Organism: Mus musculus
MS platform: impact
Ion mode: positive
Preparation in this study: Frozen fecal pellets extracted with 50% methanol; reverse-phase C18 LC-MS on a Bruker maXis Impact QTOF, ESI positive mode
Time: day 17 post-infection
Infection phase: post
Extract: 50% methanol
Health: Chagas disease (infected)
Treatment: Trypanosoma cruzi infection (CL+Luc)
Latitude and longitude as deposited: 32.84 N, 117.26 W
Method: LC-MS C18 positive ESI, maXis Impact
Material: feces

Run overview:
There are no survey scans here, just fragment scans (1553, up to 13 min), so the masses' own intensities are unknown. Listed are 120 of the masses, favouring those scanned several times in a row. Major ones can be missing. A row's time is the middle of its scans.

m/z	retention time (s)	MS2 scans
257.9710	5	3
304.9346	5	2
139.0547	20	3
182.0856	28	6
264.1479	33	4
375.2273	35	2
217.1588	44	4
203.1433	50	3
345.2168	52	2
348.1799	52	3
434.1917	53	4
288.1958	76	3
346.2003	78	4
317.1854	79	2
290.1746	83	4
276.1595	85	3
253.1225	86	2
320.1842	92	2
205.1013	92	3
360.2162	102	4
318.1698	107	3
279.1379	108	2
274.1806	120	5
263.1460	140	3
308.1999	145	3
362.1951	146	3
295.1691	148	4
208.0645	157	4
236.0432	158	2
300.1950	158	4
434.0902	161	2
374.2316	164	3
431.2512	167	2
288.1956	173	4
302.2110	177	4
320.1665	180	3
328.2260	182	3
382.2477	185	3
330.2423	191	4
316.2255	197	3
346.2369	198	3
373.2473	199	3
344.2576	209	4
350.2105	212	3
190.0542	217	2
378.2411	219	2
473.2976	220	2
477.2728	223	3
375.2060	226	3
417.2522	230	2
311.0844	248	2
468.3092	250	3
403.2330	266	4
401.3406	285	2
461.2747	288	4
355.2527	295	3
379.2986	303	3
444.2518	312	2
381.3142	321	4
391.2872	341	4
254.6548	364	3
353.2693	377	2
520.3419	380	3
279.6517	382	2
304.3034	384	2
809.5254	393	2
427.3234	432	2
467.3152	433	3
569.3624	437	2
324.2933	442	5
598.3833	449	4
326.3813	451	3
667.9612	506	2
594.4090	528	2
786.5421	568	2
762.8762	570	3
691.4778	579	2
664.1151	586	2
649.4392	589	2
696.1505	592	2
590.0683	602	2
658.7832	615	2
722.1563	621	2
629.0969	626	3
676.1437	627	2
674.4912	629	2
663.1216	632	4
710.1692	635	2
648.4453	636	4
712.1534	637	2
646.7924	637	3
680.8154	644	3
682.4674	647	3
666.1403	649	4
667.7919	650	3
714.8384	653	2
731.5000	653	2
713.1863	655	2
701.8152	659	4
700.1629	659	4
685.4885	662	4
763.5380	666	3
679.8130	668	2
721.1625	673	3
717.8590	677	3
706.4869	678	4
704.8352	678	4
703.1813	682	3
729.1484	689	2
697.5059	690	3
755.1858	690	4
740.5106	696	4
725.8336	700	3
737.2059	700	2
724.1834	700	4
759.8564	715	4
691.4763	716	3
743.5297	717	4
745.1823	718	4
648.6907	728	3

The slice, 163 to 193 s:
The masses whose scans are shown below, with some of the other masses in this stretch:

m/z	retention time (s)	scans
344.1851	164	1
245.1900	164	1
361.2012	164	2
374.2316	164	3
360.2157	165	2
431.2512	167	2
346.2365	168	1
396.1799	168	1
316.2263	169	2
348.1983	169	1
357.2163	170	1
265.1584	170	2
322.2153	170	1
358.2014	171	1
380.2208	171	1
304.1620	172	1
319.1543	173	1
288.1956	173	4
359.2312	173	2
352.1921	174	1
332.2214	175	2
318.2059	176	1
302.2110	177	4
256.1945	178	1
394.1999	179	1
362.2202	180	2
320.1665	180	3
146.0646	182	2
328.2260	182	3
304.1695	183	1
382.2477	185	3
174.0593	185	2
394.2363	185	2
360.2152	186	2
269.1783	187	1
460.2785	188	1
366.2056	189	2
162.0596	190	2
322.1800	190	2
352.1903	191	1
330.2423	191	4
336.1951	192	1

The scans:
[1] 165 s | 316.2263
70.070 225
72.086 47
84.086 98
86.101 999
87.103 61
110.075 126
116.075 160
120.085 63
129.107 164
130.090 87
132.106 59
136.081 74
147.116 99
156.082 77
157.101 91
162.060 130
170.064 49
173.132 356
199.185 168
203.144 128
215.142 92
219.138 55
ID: Best ion formula, uncertain: C15H30N3O4+. This scan alone may not settle the call. Some main peaks are unassigned, so the spectrum may be mixed.

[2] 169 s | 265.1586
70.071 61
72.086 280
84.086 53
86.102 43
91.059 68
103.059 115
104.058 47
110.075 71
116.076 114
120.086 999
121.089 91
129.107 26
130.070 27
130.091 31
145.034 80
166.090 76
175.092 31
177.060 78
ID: C14H21N2O3+; most likely C14H20N2O3 as [M+H]+. No structure assigned. Some main peaks are unassigned, so the spectrum may be mixed.

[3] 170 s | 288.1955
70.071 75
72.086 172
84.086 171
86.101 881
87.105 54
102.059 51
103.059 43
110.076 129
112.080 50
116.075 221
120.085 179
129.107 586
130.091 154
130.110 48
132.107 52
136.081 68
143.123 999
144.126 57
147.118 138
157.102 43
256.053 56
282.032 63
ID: Best ion formula, uncertain: C13H26N3O4+. This scan alone may not settle the call. Some main peaks are unassigned, so the spectrum may be mixed.

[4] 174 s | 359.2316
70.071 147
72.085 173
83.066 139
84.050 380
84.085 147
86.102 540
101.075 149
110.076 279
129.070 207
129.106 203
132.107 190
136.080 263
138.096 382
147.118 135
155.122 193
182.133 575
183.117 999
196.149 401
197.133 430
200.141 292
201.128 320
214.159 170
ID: [M+H]+ of C16H30N4O5; a weak lead is Gln-Val-Leu, CC(C)CC(NC(=O)C(NC(=O)C(N)CCC(N)=O)C(C)C)C(=O)O or something close to it. Some main peaks are unassigned, so the spectrum may be mixed.

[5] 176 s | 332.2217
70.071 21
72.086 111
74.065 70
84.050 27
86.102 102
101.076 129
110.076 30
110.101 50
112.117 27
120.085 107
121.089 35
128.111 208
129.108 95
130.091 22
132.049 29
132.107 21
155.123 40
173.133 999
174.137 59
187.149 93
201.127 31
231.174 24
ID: C15H30N3O5+; most likely C15H29N3O5 as [M+H]+. No structure assigned. This scan alone may not settle the call.
Annotated peaks:
187.149 = C14H19+
173.133 = C13H17+
Ranked candidates for C15H29N3O5 [M+H]+:
Ser-Leu-Leu, CC(C)CC(NC(=O)C(CC(C)C)NC(=O)C(N)CO)C(=O)O: 6%
Ser-Leu-Ile, CCC(C)C(NC(=O)C(CC(C)C)NC(=O)C(N)CO)C(=O)O: 4%
Ser-Ile-Ile, CCC(C)C(NC(=O)C(NC(=O)C(N)CO)C(C)CC)C(=O)O: 4%
Ser-Ile-Leu, CCC(C)C(NC(=O)C(N)CO)C(=O)NC(CC(C)C)C(=O)O: 3%
other: 83%

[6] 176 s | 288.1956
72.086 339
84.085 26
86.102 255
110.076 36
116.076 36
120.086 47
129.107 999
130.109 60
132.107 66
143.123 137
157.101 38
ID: Best ion formula, uncertain: C13H26N3O4+. This scan alone may not settle the call. Some main peaks are unassigned, so the spectrum may be mixed.

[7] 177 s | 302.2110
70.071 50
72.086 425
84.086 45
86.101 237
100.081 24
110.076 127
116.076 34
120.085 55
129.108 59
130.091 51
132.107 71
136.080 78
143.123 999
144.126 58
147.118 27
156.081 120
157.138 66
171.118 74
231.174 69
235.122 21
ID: Best ion formula, uncertain: C14H28N3O4+. Some main peaks are unassigned, so the spectrum may be mixed.

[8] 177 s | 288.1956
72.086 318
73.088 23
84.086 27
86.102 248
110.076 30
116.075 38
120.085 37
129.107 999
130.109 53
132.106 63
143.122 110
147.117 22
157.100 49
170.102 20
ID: Best ion formula, uncertain: C13H26N3O4+. This scan alone may not settle the call. Some main peaks are unassigned, so the spectrum may be mixed.

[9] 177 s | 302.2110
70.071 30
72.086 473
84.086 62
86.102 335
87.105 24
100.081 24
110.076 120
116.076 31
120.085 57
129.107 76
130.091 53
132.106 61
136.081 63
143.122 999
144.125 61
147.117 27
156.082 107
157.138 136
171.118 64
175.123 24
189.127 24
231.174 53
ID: Best ion formula, uncertain: C14H28N3O4+. Some main peaks are unassigned, so the spectrum may be mixed.

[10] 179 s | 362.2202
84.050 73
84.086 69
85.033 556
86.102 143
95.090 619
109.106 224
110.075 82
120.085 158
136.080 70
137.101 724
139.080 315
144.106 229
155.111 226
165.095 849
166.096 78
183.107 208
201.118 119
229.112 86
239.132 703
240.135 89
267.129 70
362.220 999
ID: Best ion formula, uncertain: C17H32NO7+. Some main peaks are unassigned, so the spectrum may be mixed.

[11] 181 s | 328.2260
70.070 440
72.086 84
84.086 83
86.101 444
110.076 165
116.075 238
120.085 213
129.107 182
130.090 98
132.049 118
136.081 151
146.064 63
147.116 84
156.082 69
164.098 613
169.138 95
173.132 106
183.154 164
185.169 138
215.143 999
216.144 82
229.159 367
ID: Best ion formula, uncertain: C16H30N3O4+. This scan alone may not settle the call. Some main peaks are unassigned, so the spectrum may be mixed.

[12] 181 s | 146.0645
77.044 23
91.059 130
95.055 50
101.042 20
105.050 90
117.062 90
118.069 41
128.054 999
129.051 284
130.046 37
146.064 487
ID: C6H12NOS+; most likely C6H11NOS as [M+H]+. No structure assigned. This scan alone may not settle the call.
Annotated peaks:
146.064 = C6H12NOS+ precursor
128.054 = C6H10NS+ (H2O lost)
118.069 = C5H12NS+ (CO lost)
91.059 = C4H11S+ (C2HNO lost)

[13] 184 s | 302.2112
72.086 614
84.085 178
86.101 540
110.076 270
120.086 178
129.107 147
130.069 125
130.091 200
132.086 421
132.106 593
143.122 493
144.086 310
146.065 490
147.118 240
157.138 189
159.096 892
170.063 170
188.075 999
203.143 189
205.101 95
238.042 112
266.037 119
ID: Best ion formula, uncertain: C14H28N3O4+. This scan alone may not settle the call. Some main peaks are unassigned, so the spectrum may be mixed.

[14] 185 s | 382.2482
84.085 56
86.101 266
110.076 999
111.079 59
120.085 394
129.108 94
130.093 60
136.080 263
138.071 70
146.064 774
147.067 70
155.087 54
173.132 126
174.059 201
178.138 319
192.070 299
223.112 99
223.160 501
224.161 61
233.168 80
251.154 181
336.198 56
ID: Best ion formula, uncertain: C18H32N5O4+. Some main peaks are unassigned, so the spectrum may be mixed.

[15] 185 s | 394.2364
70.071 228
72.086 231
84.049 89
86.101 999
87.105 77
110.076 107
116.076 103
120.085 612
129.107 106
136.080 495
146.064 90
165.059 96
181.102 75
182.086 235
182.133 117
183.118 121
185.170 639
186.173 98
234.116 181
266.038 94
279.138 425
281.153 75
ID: Best ion formula, uncertain: C20H32N3O5+. This scan alone may not settle the call. Some main peaks are unassigned, so the spectrum may be mixed.

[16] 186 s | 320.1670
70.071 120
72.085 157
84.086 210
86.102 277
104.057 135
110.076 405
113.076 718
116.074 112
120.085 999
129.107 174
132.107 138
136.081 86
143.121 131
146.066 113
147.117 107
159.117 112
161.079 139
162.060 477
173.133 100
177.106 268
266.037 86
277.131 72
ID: Best ion formula, uncertain: C13H26N3O4S+. This scan alone may not settle the call. Some main peaks are unassigned, so the spectrum may be mixed.

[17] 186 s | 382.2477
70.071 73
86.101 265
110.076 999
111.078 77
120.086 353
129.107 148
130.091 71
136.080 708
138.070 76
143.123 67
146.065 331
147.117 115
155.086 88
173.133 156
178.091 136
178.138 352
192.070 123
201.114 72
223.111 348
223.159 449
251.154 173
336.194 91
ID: The ion is C18H32N5O4+. Some main peaks are unassigned, so the spectrum may be mixed.

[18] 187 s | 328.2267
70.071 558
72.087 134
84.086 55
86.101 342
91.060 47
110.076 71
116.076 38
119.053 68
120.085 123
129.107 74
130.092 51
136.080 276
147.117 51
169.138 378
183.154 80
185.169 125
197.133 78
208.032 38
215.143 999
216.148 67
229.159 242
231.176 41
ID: C16H30N3O4+; most likely C16H29N3O4 as [M+H]+. No structure assigned. Some main peaks are unassigned, so the spectrum may be mixed.

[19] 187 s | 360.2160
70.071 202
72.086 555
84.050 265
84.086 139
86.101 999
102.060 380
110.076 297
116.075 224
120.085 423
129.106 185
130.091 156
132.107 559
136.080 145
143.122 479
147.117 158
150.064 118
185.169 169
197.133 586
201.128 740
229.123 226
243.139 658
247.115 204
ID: The ion is C16H30N3O6+. This scan alone may not settle the call. Some main peaks are unassigned, so the spectrum may be mixed.

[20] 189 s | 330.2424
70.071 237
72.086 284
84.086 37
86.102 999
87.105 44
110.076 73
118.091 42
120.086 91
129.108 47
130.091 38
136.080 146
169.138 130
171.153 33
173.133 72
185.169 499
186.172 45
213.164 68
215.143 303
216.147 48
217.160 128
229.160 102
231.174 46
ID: Best ion formula, uncertain: C16H32N3O4+. This scan alone may not settle the call. Some main peaks are unassigned, so the spectrum may be mixed.

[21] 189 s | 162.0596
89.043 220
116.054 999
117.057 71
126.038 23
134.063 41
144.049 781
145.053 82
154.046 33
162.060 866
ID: Best ion formula, uncertain: C6H12NO2S+. This scan alone may not settle the call.
Annotated peaks:
162.060 = C6H12NO2S+ precursor
144.049 = C6H10NOS+ (H2O lost)
134.063 = C5H12NOS+ (CO lost)
116.054 = C5H10NS+ (CH2O2 lost)
89.043 = C4H9S+ (C2H3NO2 lost)

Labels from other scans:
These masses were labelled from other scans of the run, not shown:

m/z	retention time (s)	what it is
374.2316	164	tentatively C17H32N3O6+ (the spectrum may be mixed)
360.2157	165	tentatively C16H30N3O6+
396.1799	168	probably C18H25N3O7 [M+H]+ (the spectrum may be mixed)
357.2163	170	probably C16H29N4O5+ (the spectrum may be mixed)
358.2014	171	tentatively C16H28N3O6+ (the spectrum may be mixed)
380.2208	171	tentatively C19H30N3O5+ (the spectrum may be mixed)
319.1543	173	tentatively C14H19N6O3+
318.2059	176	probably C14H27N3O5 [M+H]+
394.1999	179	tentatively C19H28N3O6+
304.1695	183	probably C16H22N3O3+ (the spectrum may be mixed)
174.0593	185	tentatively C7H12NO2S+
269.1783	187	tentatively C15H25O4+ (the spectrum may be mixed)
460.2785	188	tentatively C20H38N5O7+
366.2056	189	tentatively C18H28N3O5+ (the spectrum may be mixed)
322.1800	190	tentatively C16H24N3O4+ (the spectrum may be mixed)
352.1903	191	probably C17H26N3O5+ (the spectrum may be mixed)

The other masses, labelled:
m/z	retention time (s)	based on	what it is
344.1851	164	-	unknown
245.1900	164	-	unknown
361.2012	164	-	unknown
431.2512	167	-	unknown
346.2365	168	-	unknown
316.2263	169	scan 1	tentatively C15H30N3O4+ (the spectrum may be mixed)
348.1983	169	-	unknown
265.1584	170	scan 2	probably C14H20N2O3 [M+H]+ (the spectrum may be mixed)
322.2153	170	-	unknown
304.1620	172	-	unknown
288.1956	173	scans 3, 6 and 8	tentatively C13H26N3O4+ (the spectrum may be mixed)
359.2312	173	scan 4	tentatively Gln-Val-Leu or an isomer, C16H30N4O5 [M+H]+ (the spectrum may be mixed)
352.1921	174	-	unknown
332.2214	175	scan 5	probably C15H29N3O5 [M+H]+
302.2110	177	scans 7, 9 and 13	tentatively C14H28N3O4+ (the spectrum may be mixed)
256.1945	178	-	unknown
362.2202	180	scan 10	tentatively C17H32NO7+ (the spectrum may be mixed)
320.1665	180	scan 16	tentatively C13H26N3O4S+ (the spectrum may be mixed)
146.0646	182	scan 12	probably C6H11NOS [M+H]+
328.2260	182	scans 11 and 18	probably C16H29N3O4 [M+H]+ (the spectrum may be mixed)
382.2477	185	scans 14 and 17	tentatively C18H32N5O4+ (the spectrum may be mixed)
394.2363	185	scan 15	tentatively C20H32N3O5+ (the spectrum may be mixed)
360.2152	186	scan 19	probably C16H30N3O6+ (the spectrum may be mixed)
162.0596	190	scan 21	tentatively C6H12NO2S+
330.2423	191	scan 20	tentatively C16H32N3O4+ (the spectrum may be mixed)
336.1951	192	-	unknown